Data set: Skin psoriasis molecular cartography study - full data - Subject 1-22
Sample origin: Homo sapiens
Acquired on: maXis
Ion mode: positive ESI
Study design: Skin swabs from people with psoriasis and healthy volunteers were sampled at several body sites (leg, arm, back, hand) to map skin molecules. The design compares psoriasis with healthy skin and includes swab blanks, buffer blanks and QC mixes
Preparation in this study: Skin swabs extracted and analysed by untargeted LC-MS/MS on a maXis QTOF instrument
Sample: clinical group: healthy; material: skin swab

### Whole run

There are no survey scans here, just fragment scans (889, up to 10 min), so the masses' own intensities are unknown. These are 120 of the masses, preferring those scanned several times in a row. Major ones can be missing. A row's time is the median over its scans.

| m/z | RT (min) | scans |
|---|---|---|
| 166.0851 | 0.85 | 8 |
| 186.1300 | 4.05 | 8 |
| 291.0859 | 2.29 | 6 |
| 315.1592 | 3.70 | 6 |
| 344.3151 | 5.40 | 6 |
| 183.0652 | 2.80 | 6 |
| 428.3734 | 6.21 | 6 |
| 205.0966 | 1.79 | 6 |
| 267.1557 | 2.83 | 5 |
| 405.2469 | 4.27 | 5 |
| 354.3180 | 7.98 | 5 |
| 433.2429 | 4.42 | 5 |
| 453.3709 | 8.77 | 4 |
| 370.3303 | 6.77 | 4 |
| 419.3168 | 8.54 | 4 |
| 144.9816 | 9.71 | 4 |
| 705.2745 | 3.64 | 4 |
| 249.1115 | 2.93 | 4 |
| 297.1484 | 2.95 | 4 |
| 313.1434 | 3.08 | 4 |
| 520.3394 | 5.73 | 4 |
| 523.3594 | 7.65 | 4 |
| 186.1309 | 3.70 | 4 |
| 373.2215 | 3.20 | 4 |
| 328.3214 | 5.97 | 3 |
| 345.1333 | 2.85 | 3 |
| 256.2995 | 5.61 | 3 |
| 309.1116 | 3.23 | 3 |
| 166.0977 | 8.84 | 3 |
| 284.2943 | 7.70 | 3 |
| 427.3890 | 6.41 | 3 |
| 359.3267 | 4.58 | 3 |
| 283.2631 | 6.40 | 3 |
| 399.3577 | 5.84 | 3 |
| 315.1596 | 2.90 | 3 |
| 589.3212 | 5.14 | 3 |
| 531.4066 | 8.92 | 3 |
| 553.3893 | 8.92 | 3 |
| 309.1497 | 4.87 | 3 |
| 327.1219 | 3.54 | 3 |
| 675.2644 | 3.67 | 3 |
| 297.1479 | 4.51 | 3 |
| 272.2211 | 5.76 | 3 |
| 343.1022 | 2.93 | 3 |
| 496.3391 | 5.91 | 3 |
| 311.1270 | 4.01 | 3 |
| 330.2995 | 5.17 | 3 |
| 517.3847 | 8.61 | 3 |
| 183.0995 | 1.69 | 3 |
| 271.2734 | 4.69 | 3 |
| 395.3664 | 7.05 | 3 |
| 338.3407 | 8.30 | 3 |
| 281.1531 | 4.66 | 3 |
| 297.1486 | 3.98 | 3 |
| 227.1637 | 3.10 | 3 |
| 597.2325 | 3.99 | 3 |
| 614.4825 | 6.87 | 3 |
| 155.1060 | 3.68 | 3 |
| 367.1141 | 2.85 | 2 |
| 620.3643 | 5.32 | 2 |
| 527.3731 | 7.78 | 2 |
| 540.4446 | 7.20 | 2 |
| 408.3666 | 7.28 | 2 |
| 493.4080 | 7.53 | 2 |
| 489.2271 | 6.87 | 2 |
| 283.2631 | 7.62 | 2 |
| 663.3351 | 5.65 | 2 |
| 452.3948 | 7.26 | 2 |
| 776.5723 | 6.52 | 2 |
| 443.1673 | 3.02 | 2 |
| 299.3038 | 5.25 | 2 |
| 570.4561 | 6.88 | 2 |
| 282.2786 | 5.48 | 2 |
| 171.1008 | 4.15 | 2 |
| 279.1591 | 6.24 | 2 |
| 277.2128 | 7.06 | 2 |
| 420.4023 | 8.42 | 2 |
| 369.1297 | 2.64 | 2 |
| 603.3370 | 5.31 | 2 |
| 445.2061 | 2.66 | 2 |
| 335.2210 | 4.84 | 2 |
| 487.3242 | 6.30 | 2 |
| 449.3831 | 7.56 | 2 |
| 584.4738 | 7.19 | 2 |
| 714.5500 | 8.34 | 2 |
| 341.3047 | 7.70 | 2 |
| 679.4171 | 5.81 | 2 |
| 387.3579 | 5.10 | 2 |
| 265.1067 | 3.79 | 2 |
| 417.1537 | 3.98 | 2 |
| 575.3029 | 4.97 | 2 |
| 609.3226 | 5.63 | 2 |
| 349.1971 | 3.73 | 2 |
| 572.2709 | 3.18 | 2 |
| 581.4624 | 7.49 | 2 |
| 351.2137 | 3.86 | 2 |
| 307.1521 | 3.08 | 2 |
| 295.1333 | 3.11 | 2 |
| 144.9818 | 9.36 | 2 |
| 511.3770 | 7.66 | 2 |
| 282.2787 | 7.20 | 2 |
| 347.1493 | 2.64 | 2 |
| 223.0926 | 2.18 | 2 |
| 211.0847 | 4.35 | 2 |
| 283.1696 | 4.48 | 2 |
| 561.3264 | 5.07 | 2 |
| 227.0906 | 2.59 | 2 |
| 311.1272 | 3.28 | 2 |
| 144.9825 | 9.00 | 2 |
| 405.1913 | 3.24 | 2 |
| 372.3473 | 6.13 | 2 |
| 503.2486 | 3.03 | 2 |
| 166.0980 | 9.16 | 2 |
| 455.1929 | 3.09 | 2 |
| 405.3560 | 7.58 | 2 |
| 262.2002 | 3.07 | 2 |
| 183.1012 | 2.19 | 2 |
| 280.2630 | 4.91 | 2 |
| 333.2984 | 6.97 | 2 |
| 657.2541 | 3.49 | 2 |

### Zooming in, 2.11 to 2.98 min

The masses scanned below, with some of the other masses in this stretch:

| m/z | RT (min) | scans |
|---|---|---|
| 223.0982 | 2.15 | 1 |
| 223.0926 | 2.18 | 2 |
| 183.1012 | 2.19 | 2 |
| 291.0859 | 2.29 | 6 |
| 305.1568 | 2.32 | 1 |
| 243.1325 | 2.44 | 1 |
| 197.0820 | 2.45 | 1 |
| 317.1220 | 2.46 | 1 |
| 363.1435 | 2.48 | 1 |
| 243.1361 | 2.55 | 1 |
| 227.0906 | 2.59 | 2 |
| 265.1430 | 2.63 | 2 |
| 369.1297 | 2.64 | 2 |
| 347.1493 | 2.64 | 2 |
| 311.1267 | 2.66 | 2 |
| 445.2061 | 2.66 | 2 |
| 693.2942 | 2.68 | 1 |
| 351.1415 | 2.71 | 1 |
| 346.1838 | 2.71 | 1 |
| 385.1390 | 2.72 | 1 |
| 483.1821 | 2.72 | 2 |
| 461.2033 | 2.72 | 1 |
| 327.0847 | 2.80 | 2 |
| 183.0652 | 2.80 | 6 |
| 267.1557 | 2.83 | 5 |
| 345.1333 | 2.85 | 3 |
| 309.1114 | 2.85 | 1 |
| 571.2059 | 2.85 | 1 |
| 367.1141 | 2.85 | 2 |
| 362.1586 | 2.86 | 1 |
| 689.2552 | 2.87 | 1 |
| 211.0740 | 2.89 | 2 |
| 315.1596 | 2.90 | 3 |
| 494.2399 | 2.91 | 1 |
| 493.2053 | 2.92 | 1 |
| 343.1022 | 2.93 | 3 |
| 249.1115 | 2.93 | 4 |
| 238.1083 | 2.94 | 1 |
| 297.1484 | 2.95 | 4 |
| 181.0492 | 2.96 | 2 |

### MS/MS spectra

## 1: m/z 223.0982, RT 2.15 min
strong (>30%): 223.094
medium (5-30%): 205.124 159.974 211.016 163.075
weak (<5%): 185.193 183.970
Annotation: Best ion formula, uncertain: C12H15O4+. A better scan would help confirm this.

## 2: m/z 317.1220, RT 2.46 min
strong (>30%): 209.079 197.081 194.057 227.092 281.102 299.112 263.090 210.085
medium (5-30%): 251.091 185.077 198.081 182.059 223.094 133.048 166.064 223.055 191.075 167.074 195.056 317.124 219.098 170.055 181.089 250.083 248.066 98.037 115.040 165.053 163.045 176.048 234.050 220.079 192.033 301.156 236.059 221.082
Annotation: The ion is C14H21O8+. May be an in-source fragment. (p = 1.00).
Peak formulas, by exact mass: 317.124 = C14H21O8+ (precursor) | 299.112 = C14H19O7+ loss of H2O | 281.102 = C14H17O6+ loss of 2 H2O | 263.090 = C14H15O5+ loss of 3 H2O | 251.091 = C13H15O5+ | 227.092 = C11H15O5+ loss of C3H6O3 | 209.079 = C11H13O4+ | 197.081 = C10H13O4+ | 194.057 = C10H10O4+• | 165.053 = C9H9O3+ | 133.048 = C5H9O4+ | 115.040 = C5H7O3+

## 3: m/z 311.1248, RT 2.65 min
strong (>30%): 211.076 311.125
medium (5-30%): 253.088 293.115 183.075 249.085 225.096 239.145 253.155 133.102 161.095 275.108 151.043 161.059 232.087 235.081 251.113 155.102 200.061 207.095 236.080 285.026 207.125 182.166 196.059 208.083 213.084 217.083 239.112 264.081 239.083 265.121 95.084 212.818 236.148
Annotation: Best ion formula, uncertain: C19H19O4+. A better scan would help confirm this.

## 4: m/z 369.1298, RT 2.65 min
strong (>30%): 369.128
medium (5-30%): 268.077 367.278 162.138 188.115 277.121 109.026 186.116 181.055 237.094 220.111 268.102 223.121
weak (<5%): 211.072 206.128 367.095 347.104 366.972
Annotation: Best ion formula, uncertain: C19H22NaO6+. Another ion of the same compound would help confirm this.

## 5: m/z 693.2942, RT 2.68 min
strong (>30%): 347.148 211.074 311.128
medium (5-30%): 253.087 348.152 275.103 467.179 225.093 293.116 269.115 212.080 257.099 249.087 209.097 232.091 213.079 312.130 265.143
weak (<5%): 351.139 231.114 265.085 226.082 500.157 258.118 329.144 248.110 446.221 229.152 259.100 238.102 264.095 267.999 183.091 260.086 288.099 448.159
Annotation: The ion is C38H45O12+. (p = 0.93).
Peak formulas, by exact mass: 351.139 = C25H19O2+ | 347.148 = C19H23O6+ | 329.144 = C12H25O10+ | 311.128 = C19H19O4+ | 293.116 = C19H17O3+ | 269.115 = C17H17O3+ | 265.143 = C15H21O4+ | 265.085 = C17H13O3+ | 211.074 = C14H11O2+ | 209.097 = C15H13O+

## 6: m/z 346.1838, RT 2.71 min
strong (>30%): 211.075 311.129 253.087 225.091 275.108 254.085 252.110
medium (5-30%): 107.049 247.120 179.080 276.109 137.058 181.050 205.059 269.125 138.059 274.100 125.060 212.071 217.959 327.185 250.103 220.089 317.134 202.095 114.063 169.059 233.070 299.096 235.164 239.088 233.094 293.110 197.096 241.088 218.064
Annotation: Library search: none. No formula scored well. Small ions: 125.060 C7H9O2+.

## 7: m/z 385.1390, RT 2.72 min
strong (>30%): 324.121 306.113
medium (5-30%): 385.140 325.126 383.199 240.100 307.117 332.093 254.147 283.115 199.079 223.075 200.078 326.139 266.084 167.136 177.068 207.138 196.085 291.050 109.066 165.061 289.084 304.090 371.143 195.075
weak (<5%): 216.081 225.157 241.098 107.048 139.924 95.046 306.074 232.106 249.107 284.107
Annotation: Best ion formula, uncertain: C20H21N2O6+. (p = 0.58).
Candidates for C20H20N2O6 [M+H]+, with the chance of each: COc1cc(Cc2nccc3cc(OC)c(OC)cc23)c([N+](=O)[O-])cc1OC 44% | not listed 56%
Peak formulas, by exact mass: 385.140 = C20H21N2O6+ (precursor) | 332.093 = C20H14NO4+ loss of 2 H2O + NH3 | 326.139 = C19H20NO4+ loss of CHNO2 | 324.121 = C19H18NO4+ loss of CH3NO2 | 306.113 = C19H16NO3+ loss of CH5NO3 | 306.074 = C18H12NO4+ | 289.084 = C19H13O3+ | 241.098 = C14H13N2O2+ | 240.100 = C15H14NO2+ | 223.075 = C15H11O2+ | 216.081 = C16H10N+ | 195.075 = C9H11N2O3+ | 109.066 = C7H9O+ | 107.048 = C7H7O+

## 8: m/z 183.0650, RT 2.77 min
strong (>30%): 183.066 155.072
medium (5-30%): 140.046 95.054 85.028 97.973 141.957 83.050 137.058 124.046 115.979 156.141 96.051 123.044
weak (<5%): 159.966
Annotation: C9H11O4+; most likely C9H10O4 as [M+H]+. No structure assigned.

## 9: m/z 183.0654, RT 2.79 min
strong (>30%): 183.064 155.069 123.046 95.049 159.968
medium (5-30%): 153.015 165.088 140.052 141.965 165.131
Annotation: The ion is C9H11O4+. A better scan would help confirm this.

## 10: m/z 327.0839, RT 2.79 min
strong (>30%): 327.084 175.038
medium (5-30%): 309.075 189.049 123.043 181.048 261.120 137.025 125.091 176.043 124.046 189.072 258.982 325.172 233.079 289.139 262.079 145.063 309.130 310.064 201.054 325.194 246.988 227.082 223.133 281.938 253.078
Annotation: Best ion formula, uncertain: C18H15O6+. A better scan would help confirm this.

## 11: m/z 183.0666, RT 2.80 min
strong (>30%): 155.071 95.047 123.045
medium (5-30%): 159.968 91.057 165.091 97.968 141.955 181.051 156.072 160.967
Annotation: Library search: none. No formula scored well. Losses from the precursor: CO to 155.071, C2H4O2 to 123.045. Small ions: 155.071 C8H11O3+, 123.045 C7H7O2+.

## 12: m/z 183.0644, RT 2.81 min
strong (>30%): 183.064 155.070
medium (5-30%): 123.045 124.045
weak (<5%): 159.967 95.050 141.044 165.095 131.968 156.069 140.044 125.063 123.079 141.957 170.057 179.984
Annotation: Likely Syringaldehyde, COc1cc(C=O)cc(OC)c1O or a close isomer (C9H10O4, [M+H]+). (p = 0.71). Likely class: Phenols.
Candidates for C9H10O4 [M+H]+, with the chance of each: Syringaldehyde, COc1cc(C=O)cc(OC)c1O 20% | COC1=C(OC)C2OC2(C=O)C=C1 3% | 4-hydroxy-2,5-dimethoxybenzaldehyde, COc1cc(C=O)c(OC)cc1O 3% | not listed 74%
Peak formulas, by exact mass: 183.064 = C9H11O4+ (precursor) | 155.070 = C8H11O3+ loss of CO | 123.045 = C7H7O2+ loss of C2H4O2 | 95.050 = C6H7O+ loss of C3H4O3

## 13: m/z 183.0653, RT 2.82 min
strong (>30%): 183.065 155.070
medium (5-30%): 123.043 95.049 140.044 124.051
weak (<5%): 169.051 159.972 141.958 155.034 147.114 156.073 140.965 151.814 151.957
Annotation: Tentatively Syringaldehyde, COc1cc(C=O)cc(OC)c1O (C9H10O4, [M+H]+). (p = 0.69). Likely class: Phenols.
Candidates for C9H10O4 [M+H]+, with the chance of each: Syringaldehyde, COc1cc(C=O)cc(OC)c1O 69% | not listed 31%
Peak formulas, by exact mass: 183.065 = C9H11O4+ (precursor) | 155.070 = C8H11O3+ loss of CO | 155.034 = C7H7O4+ loss of C2H4 | 124.051 = C7H8O2+• | 123.043 = C7H7O2+ loss of C2H4O2 | 95.049 = C6H7O+ loss of C3H4O3

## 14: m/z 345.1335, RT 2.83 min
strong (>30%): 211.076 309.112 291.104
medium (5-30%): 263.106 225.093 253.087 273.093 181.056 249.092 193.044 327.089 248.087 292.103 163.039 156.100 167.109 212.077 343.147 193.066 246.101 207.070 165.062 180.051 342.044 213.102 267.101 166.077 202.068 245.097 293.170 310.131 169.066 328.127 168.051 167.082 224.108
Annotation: C19H21O6+; most likely C19H20O6 as [M+H]+. No structure assigned. (p = 0.82).
Candidates for C19H20O6 [M+H]+, with the chance of each: CC1CC(=O)C2=C(C1)CC(O)C1(O)C2C(=O)c2cccc(O)c2C1O 10% | Saccharosporone B, CC1CC(O)C2C3=C(CC(O)C2(O)C1)C(=O)c1c(O)cccc1C3=O 5% | Carpinontriol A, O=C1CC(O)C(O)Cc2ccc(O)c(c2)-c2cc(ccc2O)CC1O 4% | not listed 81%
Peak formulas, by exact mass: 309.112 = C19H17O4+ loss of 2 H2O | 267.101 = C17H15O3+ loss of C2H6O3 | 263.106 = C18H15O2+ | 253.087 = C16H13O3+ loss of C3H8O3 | 249.092 = C17H13O2+ | 245.097 = C18H13O+ | 211.076 = C14H11O2+ | 193.066 = C14H9O+ | 163.039 = C9H7O3+

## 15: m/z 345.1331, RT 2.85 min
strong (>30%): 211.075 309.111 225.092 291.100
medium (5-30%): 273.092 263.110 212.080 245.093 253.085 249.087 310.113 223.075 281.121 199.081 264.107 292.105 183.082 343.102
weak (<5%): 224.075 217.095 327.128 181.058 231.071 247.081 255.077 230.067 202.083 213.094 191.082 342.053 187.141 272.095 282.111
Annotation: C19H21O6+; most likely C19H20O6 as [M+H]+. No structure assigned. (p = 0.94).
Candidates for C19H20O6 [M+H]+, with the chance of each: carpinontriol B, O=C1CCc2ccc(O)c(c2)-c2cc(ccc2O)CC(O)C(O)C1O 13% | Carpinontriol A, O=C1CC(O)C(O)Cc2ccc(O)c(c2)-c2cc(ccc2O)CC1O 11% | O=C1CC(O)Cc2ccc(O)c(c2)-c2cc(ccc2O)CC(O)C1O 4% | not listed 72%
Peak formulas, by exact mass: 309.111 = C19H17O4+ loss of 2 H2O | 291.100 = C19H15O3+ loss of 3 H2O | 273.092 = C19H13O2+ | 253.085 = C16H13O3+ loss of C3H8O3 | 225.092 = C15H13O2+ | 223.075 = C15H11O2+ | 211.075 = C14H11O2+

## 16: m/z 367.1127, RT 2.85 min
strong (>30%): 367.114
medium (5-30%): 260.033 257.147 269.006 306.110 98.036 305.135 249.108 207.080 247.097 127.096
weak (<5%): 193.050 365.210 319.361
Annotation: Elutes with scan 14, and the two masses fit one molecule, C19H20O6, as [M+H]+ there and [M+Na]+ here. The ion is then C19H20NaO6+.
Peak formulas, by exact mass: 367.114 = C19H20NaO6+ (precursor) | 306.110 = C16H18O6+• | 260.033 = C13H8O6+• | 247.097 = C14H15O4+ | 207.080 = C15H11O+ | 193.050 = C10H9O4+

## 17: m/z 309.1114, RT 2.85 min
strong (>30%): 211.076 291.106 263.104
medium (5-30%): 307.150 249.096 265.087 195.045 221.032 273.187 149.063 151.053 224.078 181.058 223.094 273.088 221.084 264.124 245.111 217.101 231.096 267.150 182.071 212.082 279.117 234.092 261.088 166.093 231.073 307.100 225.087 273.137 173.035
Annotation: Appears at about the same time as scan 14, and together they fit one molecule, C19H20O6, as [M+H]+ there and [M+H-2H2O]+ here. So this ion is probably C19H17O4+.

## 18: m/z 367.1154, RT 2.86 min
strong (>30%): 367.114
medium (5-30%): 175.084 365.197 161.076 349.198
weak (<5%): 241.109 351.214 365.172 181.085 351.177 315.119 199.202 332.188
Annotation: Appears at about the same time as scan 14, and together they fit one molecule, C19H20O6, as [M+H]+ there and [M+Na]+ here. So this ion is probably C19H20NaO6+.

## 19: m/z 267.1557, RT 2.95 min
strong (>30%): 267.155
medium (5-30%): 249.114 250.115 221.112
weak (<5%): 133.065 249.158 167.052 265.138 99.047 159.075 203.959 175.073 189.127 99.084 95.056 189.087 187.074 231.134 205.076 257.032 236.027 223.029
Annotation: The ion is C13H24NaO4+. A better scan would help confirm this.

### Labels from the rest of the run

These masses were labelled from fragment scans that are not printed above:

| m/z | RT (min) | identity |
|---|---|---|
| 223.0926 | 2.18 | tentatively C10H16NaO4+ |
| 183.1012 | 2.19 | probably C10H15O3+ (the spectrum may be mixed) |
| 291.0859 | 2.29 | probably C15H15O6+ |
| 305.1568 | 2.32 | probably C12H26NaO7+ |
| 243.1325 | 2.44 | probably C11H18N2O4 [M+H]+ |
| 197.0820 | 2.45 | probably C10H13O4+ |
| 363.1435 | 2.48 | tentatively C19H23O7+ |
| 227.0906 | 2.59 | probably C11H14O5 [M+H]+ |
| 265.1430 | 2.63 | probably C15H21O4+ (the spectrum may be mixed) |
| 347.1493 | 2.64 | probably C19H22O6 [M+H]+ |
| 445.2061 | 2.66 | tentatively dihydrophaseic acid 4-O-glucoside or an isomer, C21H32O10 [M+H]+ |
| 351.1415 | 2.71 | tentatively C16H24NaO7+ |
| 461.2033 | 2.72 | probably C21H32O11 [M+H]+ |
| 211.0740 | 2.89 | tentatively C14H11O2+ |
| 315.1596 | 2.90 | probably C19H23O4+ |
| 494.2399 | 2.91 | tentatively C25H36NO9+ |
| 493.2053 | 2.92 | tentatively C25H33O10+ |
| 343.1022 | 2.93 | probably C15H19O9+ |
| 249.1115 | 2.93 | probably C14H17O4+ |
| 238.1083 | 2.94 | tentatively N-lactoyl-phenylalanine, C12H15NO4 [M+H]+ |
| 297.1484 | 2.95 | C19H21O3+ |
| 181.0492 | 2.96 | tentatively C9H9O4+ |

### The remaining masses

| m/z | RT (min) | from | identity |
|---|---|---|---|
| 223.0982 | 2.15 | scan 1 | tentatively C12H15O4+ |
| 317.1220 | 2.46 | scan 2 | C14H21O8+ |
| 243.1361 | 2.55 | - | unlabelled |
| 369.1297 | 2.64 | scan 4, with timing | probably [M+Na]+ of the molecule that gives 347.1493 (C19H22O6) |
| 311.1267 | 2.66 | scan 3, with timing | probably [M+H-2H2O]+ of the molecule that gives 347.1493 (C19H22O6) |
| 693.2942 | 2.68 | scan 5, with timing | probably [2M+H]+ of the molecule that gives 347.1493 (C19H22O6) |
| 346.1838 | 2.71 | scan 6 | unlabelled |
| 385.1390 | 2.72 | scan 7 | tentatively C20H21N2O6+ |
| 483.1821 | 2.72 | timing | probably [M+Na]+ of the molecule that gives 461.2033 (C21H32O11) |
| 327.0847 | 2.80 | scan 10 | tentatively C18H15O6+ |
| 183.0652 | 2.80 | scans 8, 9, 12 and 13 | likely Syringaldehyde or an isomer, C9H10O4 [M+H]+ |
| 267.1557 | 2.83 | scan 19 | probably C13H24NaO4+ |
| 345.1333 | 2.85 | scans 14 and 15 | probably C19H20O6 [M+H]+ |
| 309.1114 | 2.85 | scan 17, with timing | probably [M+H-2H2O]+ of the molecule that gives 345.1333 (C19H20O6) |
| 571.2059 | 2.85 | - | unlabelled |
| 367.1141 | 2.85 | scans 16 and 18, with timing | probably [M+Na]+ of the molecule that gives 345.1333 (C19H20O6) |
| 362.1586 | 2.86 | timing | probably [M+NH4]+ of the molecule that gives 345.1333 (C19H20O6) |
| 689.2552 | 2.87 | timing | probably [2M+H]+ of the molecule that gives 345.1333 (C19H20O6) |

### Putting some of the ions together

- At 2.64 min, 4 masses probably come from one molecule, C19H22O6: 347.1493 [M+H]+, 369.1297 [M+Na]+, 311.1267 [M+H-2H2O]+ and 693.2942 [2M+H]+.
- At 2.72 min, 2 masses probably come from one molecule, C21H32O11: 461.2033 [M+H]+ and 483.1821 [M+Na]+.
- At 2.85 min, 5 masses probably come from one molecule, C19H20O6: 345.1333 [M+H]+, 367.1141 [M+Na]+, 362.1586 [M+NH4]+, 309.1114 [M+H-2H2O]+ and 689.2552 [2M+H]+.